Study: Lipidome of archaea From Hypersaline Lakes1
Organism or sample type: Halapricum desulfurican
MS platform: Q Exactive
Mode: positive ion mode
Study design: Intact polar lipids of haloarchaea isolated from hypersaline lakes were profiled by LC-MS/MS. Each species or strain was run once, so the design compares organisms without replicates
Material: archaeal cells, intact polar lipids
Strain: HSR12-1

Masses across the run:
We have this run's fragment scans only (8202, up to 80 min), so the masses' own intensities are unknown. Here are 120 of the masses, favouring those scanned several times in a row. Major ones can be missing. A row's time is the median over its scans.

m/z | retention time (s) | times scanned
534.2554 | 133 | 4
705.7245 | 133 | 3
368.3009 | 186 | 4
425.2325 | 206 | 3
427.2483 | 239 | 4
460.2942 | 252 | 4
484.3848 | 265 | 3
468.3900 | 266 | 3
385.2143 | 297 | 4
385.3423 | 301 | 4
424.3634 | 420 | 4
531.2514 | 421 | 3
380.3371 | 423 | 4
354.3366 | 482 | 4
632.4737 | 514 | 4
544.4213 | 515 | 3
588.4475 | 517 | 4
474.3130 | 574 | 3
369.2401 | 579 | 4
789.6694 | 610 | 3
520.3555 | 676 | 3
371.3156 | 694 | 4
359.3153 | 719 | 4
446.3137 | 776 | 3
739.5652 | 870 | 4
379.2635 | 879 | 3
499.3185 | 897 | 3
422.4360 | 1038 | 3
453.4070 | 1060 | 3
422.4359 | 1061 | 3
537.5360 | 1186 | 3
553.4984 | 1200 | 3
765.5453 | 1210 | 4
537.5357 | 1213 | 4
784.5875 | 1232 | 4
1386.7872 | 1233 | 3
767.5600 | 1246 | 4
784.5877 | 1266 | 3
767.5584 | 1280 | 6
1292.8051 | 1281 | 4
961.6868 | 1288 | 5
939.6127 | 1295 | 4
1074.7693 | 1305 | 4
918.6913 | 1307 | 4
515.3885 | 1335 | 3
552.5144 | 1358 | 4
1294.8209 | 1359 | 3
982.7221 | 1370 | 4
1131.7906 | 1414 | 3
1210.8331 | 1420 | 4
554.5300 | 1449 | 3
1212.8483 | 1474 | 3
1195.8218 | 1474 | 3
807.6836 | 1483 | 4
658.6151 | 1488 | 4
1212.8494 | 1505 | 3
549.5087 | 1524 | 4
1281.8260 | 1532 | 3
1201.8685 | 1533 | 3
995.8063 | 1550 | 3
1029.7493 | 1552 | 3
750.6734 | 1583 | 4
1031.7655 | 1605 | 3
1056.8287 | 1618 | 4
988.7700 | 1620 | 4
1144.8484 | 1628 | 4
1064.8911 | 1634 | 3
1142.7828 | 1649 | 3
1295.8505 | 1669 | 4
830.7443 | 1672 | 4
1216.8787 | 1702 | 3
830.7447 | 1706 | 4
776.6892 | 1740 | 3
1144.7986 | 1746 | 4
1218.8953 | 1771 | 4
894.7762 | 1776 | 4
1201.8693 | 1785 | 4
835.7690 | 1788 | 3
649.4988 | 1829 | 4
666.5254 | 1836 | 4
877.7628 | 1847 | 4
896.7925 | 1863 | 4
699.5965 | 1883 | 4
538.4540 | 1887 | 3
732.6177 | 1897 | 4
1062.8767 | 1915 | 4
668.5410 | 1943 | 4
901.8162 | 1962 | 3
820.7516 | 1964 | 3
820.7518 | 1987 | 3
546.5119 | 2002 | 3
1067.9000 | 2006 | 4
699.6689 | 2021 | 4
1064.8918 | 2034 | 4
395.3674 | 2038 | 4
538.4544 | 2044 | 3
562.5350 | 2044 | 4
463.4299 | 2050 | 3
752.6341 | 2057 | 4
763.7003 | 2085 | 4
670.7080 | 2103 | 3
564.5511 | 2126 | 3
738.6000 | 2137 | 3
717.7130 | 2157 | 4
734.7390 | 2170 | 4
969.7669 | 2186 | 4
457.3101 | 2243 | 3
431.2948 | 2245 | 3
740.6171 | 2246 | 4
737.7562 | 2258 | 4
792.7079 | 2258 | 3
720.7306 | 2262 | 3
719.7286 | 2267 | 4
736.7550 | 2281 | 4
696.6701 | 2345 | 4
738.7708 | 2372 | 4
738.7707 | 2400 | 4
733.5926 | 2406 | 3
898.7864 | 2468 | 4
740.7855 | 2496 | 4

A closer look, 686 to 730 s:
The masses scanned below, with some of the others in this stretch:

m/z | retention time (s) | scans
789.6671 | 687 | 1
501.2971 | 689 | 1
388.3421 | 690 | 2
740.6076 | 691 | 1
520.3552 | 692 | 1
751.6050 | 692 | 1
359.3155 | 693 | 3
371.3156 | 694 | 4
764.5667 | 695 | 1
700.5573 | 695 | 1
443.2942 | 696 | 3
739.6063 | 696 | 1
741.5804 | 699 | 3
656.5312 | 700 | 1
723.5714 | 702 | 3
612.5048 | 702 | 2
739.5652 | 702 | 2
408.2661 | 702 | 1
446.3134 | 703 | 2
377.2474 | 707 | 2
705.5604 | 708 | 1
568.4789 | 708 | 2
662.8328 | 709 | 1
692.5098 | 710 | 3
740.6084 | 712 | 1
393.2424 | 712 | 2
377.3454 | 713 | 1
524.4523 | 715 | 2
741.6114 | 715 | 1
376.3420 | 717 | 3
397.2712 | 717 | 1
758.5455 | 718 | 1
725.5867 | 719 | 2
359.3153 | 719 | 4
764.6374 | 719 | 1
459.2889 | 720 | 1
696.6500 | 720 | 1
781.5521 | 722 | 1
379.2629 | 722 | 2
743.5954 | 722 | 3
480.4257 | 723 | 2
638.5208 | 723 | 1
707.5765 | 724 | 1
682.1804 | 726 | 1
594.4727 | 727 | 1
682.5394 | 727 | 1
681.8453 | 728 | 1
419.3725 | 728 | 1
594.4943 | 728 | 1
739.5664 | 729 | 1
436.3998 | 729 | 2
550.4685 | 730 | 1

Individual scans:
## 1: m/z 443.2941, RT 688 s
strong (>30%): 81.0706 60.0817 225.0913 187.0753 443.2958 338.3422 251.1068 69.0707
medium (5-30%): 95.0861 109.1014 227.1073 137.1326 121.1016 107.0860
Composition C31H39O2+; not identified further. Confidence 0.95. Class: Prenol lipids.
Peaks:
- 69.0707 = C5H9+
- 81.0706 = C6H9+
- 95.0861 = C7H11+
- 107.0860 = C8H11+
- 109.1014 = C8H13+
- 121.1016 = C9H13+
- 137.1326 = C10H17+
- 187.0753 = C12H11O2+
- 225.0913 = C15H13O2+
- 227.1073 = C15H15O2+
- 443.2958 = precursor

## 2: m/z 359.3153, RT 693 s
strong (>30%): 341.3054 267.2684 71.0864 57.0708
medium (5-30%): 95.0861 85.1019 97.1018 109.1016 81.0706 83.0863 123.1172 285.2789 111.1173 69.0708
Likely the lipid MG 18:0 (C21H42O4, [M+H]+). Confidence 0.75.
Peaks:
- 57.0708 = C4H9+
- 69.0708 = C5H9+
- 71.0864 = C5H11+
- 81.0706 = C6H9+
- 83.0863 = C6H11+
- 85.1019 = C6H13+
- 95.0861 = C7H11+
- 97.1018 = C7H13+
- 109.1016 = C8H13+
- 111.1173 = C8H15+
- 123.1172 = C9H15+

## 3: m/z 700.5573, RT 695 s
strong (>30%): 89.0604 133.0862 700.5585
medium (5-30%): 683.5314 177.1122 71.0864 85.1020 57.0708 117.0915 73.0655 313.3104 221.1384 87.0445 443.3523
C36H78NO11+; most likely C36H74O11 as [M+NH4]+. No structure assigned. Confidence 0.93. Class: Organooxygen compounds.
Peaks:
- 57.0708 = C4H9+
- 71.0864 = C5H11+
- 73.0655 = C4H9O+
- 85.1020 = C6H13+
- 87.0445 = C4H7O2+
- 89.0604 = C4H9O2+
- 117.0915 = C6H13O2+
- 133.0862 = C6H13O3+
- 177.1122 = C8H17O4+
- 700.5585 = precursor
Candidates for C36H74O11 [M+NH4]+, with the chance of each:
- CCCCCCCCCCCCCCCCOCCOCCOCCOCCOCCOCCOCCOCCOCCOCCO 0.50
- something else 0.50

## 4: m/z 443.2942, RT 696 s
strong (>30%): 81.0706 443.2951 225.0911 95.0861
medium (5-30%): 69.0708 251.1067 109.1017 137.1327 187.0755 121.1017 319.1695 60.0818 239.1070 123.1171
Composition C31H39O2+; not identified further. Confidence 0.95. Class: Prenol lipids.
Peaks:
- 69.0708 = C5H9+
- 81.0706 = C6H9+
- 95.0861 = C7H11+
- 109.1017 = C8H13+
- 121.1017 = C9H13+
- 123.1171 = C9H15+
- 137.1327 = C10H17+
- 187.0755 = C12H11O2+
- 239.1070 = C16H15O2+
- 443.2951 = precursor

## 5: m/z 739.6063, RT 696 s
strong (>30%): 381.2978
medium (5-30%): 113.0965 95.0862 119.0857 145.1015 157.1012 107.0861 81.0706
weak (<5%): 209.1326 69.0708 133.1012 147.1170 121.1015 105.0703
Elutes with scan 2, and the two masses fit one molecule, C21H42O4, as [M+H]+ there and [2M+Na]+ here. The ion is then C42H84NaO8+.

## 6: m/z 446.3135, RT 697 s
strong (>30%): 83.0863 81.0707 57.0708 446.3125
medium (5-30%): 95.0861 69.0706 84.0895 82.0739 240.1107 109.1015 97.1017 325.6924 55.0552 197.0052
By mass alone: 109.1015 C8H13+, 97.1017 C7H13+, 95.0861 C7H11+, 83.0863 C6H11+, 81.0707 C6H9+, 69.0706 C5H9+.

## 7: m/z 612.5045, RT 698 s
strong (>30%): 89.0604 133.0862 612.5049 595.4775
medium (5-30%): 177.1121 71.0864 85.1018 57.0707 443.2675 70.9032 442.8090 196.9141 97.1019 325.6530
[M+NH4]+ of C32H66O9; a weak lead is CCCCCCCCCCCCCCCCOCCOCCOCCOCCOCCOCCOCCOCCO or something close to it. Confidence 0.65. Class: Organooxygen compounds.
Peaks:
- 57.0707 = C4H9+
- 71.0864 = C5H11+
- 85.1018 = C6H13+
- 97.1019 = C7H13+
- 612.5049 = precursor

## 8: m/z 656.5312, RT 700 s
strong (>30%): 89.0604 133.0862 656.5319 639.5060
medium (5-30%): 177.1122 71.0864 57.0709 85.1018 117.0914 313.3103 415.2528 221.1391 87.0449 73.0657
[M+NH4]+ of C34H70O10; a weak lead is CCCCCCCCCCCCCCCCOCCOCCOCCOCCOCCOCCOCCOCCOCCO or something close to it. Confidence 0.64. Class: Organooxygen compounds.
Peaks:
- 57.0709 = C4H9+
- 71.0864 = C5H11+
- 73.0657 = C4H9O+
- 85.1018 = C6H13+
- 87.0449 = C4H7O2+
- 117.0914 = C6H13O2+
- 639.5060 = C34H71O10+ loss of NH3
- 656.5319 = precursor

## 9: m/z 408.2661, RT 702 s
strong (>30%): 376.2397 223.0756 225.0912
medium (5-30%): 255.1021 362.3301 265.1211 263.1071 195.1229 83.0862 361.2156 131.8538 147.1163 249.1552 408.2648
By mass alone: 83.0862 C6H11+. Candidate ion formulas, none certain: C25H34N3O2+ 0.09.

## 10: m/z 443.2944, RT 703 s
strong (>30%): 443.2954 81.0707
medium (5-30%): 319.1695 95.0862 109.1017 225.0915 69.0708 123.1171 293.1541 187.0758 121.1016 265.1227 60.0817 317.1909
Composition C31H39O2+; not identified further. Confidence 0.95. Class: Prenol lipids.
Peaks:
- 69.0708 = C5H9+
- 81.0707 = C6H9+
- 95.0862 = C7H11+
- 109.1017 = C8H13+
- 121.1016 = C9H13+
- 123.1171 = C9H15+
- 187.0758 = C12H11O2+
- 225.0915 = C15H13O2+
- 265.1227 = C18H17O2+
- 293.1541 = C20H21O2+
- 317.1909 = C23H25O+
- 443.2954 = precursor

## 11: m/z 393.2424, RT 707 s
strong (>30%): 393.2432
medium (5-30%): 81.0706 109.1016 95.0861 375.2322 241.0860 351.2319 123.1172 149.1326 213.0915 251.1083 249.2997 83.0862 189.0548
Best ion formula, uncertain: C26H33O3+. Confidence 0.55.
Peaks:
- 81.0706 = C6H9+
- 83.0862 = C6H11+
- 95.0861 = C7H11+
- 109.1016 = C8H13+
- 123.1172 = C9H15+
- 149.1326 = C11H17+
- 189.0548 = C11H9O3+
- 213.0915 = C14H13O2+
- 251.1083 = C17H15O2+
- 393.2432 = precursor

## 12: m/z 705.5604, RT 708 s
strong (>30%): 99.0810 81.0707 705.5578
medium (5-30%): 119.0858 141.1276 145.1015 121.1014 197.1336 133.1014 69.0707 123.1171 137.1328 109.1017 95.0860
Candidate ion formulas, none certain: C50H73O2+ 0.59. Top candidate: [M+H]+ of C50H72O2. If C50H73O2+: assigned product ions: 197.1336 C15H17+, 145.1015 C11H13+, 141.1276 C9H17O+, 137.1328 C10H17+, 133.1014 C10H13+, 123.1171 C9H15+, 121.1014 C9H13+, 119.0858 C9H11+, 109.1017 C8H13+, 99.0810 C6H11O+, 95.0860 C7H11+, 81.0707 C6H9+, 69.0707 C5H9+.

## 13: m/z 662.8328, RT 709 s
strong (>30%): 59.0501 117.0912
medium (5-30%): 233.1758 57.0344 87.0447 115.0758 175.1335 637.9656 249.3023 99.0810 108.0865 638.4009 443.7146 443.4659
By mass alone: 117.0912 C6H13O2+, 115.0758 C6H11O2+, 99.0810 C6H11O+, 87.0447 C4H7O2+.

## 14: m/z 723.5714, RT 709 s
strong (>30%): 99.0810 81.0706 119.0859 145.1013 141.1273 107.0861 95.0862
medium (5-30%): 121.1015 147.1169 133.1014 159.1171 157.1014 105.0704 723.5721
By mass alone: 159.1171 C12H15+, 133.1014 C10H13+, 121.1015 C9H13+, 119.0859 C9H11+, 107.0861 C8H11+, 105.0704 C8H9+, 99.0810 C6H11O+, 95.0862 C7H11+, 81.0706 C6H9+.

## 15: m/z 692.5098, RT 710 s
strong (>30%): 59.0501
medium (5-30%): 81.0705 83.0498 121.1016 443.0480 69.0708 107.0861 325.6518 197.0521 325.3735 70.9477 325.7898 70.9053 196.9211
Best ion formula, uncertain: C40H70NO8+. Confidence 0.55.
Peaks:
- 59.0501 = C3H7O+
- 69.0708 = C5H9+
- 81.0705 = C6H9+
- 83.0498 = C5H7O+
- 107.0861 = C8H11+
- 121.1016 = C9H13+

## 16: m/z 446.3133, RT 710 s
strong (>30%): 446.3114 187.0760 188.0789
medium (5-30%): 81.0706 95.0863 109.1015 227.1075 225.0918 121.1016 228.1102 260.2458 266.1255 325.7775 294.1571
By mass alone: 121.1016 C9H13+, 109.1015 C8H13+, 95.0863 C7H11+, 81.0706 C6H9+.

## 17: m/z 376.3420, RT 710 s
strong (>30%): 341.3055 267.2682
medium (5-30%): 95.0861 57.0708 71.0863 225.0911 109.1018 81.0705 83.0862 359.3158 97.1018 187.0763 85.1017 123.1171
Composition C21H46NO4+; not identified further.

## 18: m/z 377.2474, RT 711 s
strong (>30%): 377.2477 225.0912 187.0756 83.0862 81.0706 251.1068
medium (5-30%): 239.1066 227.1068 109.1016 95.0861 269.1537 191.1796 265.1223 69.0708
Best ion formula, uncertain: C26H33O2+. Confidence 0.52.
Peaks:
- 69.0708 = C5H9+
- 81.0706 = C6H9+
- 83.0862 = C6H11+
- 95.0861 = C7H11+
- 109.1016 = C8H13+
- 187.0756 = C12H11O2+
- 191.1796 = C14H23+
- 225.0912 = C15H13O2+
- 227.1068 = C15H15O2+
- 377.2477 = precursor
Candidates for C26H32O2 [M+H]+, with the chance of each:
- CC(C)=CCCC(C)=CCCC(C)=CCC1=C(C)C(=O)c2ccccc2C1=O 0.38
- CC(C)=CCCC(C)=CCCC1(C)C=Cc2c(C)c(O)c3ccccc3c2O1 0.08
- something else 0.54

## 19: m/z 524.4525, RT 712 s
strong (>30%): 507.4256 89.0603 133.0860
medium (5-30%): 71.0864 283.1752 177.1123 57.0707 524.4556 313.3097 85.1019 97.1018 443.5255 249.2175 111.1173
C28H62NO7+; most likely C28H58O7 as [M+NH4]+. No structure assigned. Confidence 0.97. Class: Organooxygen compounds.
Peaks:
- 57.0707 = C4H9+
- 71.0864 = C5H11+
- 85.1019 = C6H13+
- 97.1018 = C7H13+
- 111.1173 = C8H15+
- 524.4556 = precursor
Candidates for C28H58O7 [M+NH4]+, with the chance of each:
- CCCCCCCCCCCCCCCCOCCOCCOCCOCCOCCOCCO 0.49
- something else 0.51

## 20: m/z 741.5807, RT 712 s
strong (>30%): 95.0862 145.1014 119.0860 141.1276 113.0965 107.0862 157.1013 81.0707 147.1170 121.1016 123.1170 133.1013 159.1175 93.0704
By mass alone: 159.1175 C12H15+, 145.1014 C11H13+, 141.1276 C9H17O+, 133.1013 C10H13+, 123.1170 C9H15+, 121.1016 C9H13+, 119.0860 C9H11+, 113.0965 C7H13O+, 107.0862 C8H11+, 95.0862 C7H11+, 93.0704 C7H9+, 81.0707 C6H9+.

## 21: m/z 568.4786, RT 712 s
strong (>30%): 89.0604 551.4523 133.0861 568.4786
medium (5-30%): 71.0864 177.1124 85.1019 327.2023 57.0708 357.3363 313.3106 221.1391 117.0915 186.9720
[M+NH4]+ of C30H62O8; a weak lead is CCCCCCCCCCCCCCCCOCCOCCOCCOCCOCCOCCOCCO or something close to it. Confidence 0.68. Class: Organooxygen compounds.
Peaks:
- 57.0708 = C4H9+
- 71.0864 = C5H11+
- 85.1019 = C6H13+
- 117.0915 = C6H13O2+
- 327.2023 = C14H31O8+
- 568.4786 = precursor

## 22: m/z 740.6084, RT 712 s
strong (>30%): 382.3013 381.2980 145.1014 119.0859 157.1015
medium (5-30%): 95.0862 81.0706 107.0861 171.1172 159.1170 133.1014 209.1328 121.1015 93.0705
By mass alone: 171.1172 C13H15+, 157.1015 C12H13+, 145.1014 C11H13+, 133.1014 C10H13+, 121.1015 C9H13+, 119.0859 C9H11+, 107.0861 C8H11+, 95.0862 C7H11+, 93.0705 C7H9+, 81.0706 C6H9+.

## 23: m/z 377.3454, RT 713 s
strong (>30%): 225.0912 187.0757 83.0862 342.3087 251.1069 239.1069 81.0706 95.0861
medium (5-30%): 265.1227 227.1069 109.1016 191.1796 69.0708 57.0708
Composition C21H46NO4+; not identified further. The selected precursor is its M+1 isotope peak.

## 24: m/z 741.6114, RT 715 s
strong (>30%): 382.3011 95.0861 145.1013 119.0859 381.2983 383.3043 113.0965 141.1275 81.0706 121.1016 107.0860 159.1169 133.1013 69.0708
By mass alone: 133.1013 C10H13+, 121.1016 C9H13+, 119.0859 C9H11+, 113.0965 C7H13O+, 107.0860 C8H11+, 95.0861 C7H11+, 81.0706 C6H9+.

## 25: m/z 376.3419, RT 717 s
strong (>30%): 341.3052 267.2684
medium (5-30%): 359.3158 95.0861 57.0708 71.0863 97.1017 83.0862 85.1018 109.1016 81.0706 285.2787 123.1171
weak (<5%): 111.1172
Likely the lipid MG 18:0 (C21H42O4, [M+NH4]+).

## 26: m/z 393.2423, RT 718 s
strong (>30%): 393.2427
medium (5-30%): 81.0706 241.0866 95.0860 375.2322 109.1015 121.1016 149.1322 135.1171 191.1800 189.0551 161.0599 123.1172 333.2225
Precursor loses H2O to 375.2322, C2H4O2 to 333.2225. Candidate ion formulas, none certain: C26H33O3+ 0.80; C18H37N2O5S+ 0.16. If C26H33O3+: assigned ions: 333.2225 C24H29O+, 241.0866 C15H13O3+, 191.1800 C14H23+, 189.0551 C11H9O3+, 161.0599 C10H9O2+, 135.1171 C10H15+, 123.1172 C9H15+, 121.1016 C9H13+, 109.1015 C8H13+, 95.0860 C7H11+, 81.0706 C6H9+.

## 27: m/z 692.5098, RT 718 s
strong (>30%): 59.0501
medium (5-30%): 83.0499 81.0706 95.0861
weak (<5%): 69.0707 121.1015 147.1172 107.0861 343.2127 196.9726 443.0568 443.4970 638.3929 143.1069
Best ion formula, uncertain: C40H70NO8+. Confidence 0.53.
Peaks:
- 59.0501 = C3H7O+
- 69.0707 = C5H9+
- 81.0706 = C6H9+
- 83.0499 = C5H7O+
- 95.0861 = C7H11+
- 121.1015 = C9H13+
- 147.1172 = C11H15+

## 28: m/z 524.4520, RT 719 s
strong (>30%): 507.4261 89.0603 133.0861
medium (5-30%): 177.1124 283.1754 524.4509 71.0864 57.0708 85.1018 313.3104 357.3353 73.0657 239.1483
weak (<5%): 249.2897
C28H62NO7+; most likely C28H58O7 as [M+NH4]+. No structure assigned. Confidence 0.97. Class: Organooxygen compounds.
Peaks:
- 57.0708 = C4H9+
- 71.0864 = C5H11+
- 73.0657 = C4H9O+
- 85.1018 = C6H13+
- 524.4509 = precursor
Candidates for C28H58O7 [M+NH4]+, with the chance of each:
- CCCCCCCCCCCCCCCCOCCOCCOCCOCCOCCOCCO 0.49
- something else 0.51

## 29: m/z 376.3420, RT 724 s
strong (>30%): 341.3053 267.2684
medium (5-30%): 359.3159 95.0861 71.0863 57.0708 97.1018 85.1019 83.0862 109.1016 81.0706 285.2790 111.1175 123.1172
Composition C21H46NO4+; not identified further.

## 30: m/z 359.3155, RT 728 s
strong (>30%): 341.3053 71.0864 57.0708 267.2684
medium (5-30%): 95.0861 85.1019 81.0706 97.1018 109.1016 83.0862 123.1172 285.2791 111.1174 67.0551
Appears at about the same time as scan 25, and the two masses fit one molecule, C21H42O4, as [M+NH4]+ there and [M+H]+ here. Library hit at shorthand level: MG 18:0 | C21H42O4 | [M+H]+. Belongs to monoacylglycerol.
Peaks:
- 57.0708 = C4H9+
- 67.0551 = C5H7+
- 71.0864 = C5H11+
- 81.0706 = C6H9+
- 83.0862 = C6H11+
- 85.1019 = C6H13+
- 95.0861 = C7H11+
- 97.1018 = C7H13+
- 109.1016 = C8H13+
- 111.1174 = C8H15+
- 123.1172 = C9H15+

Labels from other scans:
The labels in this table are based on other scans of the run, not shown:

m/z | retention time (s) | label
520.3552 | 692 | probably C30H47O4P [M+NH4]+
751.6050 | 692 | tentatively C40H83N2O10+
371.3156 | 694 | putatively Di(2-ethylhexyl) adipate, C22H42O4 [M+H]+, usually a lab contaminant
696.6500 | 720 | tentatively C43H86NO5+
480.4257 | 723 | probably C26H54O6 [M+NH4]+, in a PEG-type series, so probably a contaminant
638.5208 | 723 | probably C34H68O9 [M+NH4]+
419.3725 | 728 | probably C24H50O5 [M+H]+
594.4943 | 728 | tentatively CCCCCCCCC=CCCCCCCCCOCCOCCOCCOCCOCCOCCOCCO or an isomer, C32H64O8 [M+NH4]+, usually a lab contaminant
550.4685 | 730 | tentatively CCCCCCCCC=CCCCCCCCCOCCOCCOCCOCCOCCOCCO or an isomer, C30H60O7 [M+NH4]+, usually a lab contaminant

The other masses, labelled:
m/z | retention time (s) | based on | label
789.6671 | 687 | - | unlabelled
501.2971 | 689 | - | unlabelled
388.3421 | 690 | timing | probably [M+NH4]+ of the molecule that gives 371.3156 (putatively Di(2-ethylhexyl) adipate), usually a lab contaminant
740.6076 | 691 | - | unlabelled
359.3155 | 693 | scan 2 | likely MG 18:0, C21H42O4 [M+H]+
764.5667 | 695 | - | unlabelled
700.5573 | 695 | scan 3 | probably C36H74O11 [M+NH4]+, in a PEG-type series, so probably a contaminant
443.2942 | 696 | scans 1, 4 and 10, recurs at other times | C31H39O2+ (perhaps background, or a peak's tail)
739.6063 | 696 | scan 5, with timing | probably [2M+Na]+ of the molecule that gives 359.3155 (likely MG 18:0)
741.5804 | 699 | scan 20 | unlabelled
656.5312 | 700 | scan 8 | tentatively CCCCCCCCCCCCCCCCOCCOCCOCCOCCOCCOCCOCCOCCOCCO or an isomer, C34H70O10 [M+NH4]+, usually a lab contaminant
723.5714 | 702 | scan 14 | unlabelled
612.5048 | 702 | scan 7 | tentatively CCCCCCCCCCCCCCCCOCCOCCOCCOCCOCCOCCOCCOCCO or an isomer, C32H66O9 [M+NH4]+, usually a lab contaminant
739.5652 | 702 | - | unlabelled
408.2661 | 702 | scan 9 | unlabelled
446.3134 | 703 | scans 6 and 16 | unlabelled
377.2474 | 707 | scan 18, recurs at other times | tentatively C26H33O2+ (perhaps background, or a peak's tail)
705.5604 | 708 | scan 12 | unlabelled
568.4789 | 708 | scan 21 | tentatively CCCCCCCCCCCCCCCCOCCOCCOCCOCCOCCOCCOCCO or an isomer, C30H62O8 [M+NH4]+, usually a lab contaminant
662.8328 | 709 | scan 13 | unlabelled
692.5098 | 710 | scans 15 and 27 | tentatively C40H70NO8+
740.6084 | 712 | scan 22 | unlabelled
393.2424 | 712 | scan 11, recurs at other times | tentatively C26H33O3+ (perhaps background, or a peak's tail)
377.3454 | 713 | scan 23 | perhaps an isotope peak of C21H46NO4+
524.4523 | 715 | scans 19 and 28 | probably C28H58O7 [M+NH4]+, in a PEG-type series, so probably a contaminant
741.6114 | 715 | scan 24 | unlabelled
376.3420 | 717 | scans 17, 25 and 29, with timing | probably [M+NH4]+ of the molecule that gives 359.3153 (putatively MG 18:0)
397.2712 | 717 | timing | probably [M+K]+ of the molecule that gives 359.3153 (putatively MG 18:0)
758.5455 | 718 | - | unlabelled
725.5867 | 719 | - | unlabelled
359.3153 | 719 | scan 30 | putatively MG 18:0, C21H42O4 [M+H]+
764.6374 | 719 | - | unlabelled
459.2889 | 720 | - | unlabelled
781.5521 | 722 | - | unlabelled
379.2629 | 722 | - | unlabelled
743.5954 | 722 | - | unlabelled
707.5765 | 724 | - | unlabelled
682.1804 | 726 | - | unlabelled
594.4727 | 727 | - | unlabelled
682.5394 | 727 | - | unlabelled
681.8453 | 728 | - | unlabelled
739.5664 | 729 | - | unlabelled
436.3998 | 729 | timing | probably [M+NH4]+ of the molecule that gives 419.3725 (C24H50O5)

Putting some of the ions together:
- At 693 s, 2 masses probably come from one molecule, likely MG 18:0 (C21H42O4): 359.3155 [M+H]+ and 739.6063 [2M+Na]+.
- At 694 s, 2 masses probably come from one molecule, putatively Di(2-ethylhexyl) adipate (C22H42O4), usually a lab contaminant: 371.3156 [M+H]+ and 388.3421 [M+NH4]+.
- At 719 s, 3 masses probably come from one molecule, putatively MG 18:0 (C21H42O4): 359.3153 [M+H]+, 376.3420 [M+NH4]+ and 397.2712 [M+K]+.
- At 728 s, 2 masses probably come from one molecule, C24H50O5: 419.3725 [M+H]+ and 436.3998 [M+NH4]+.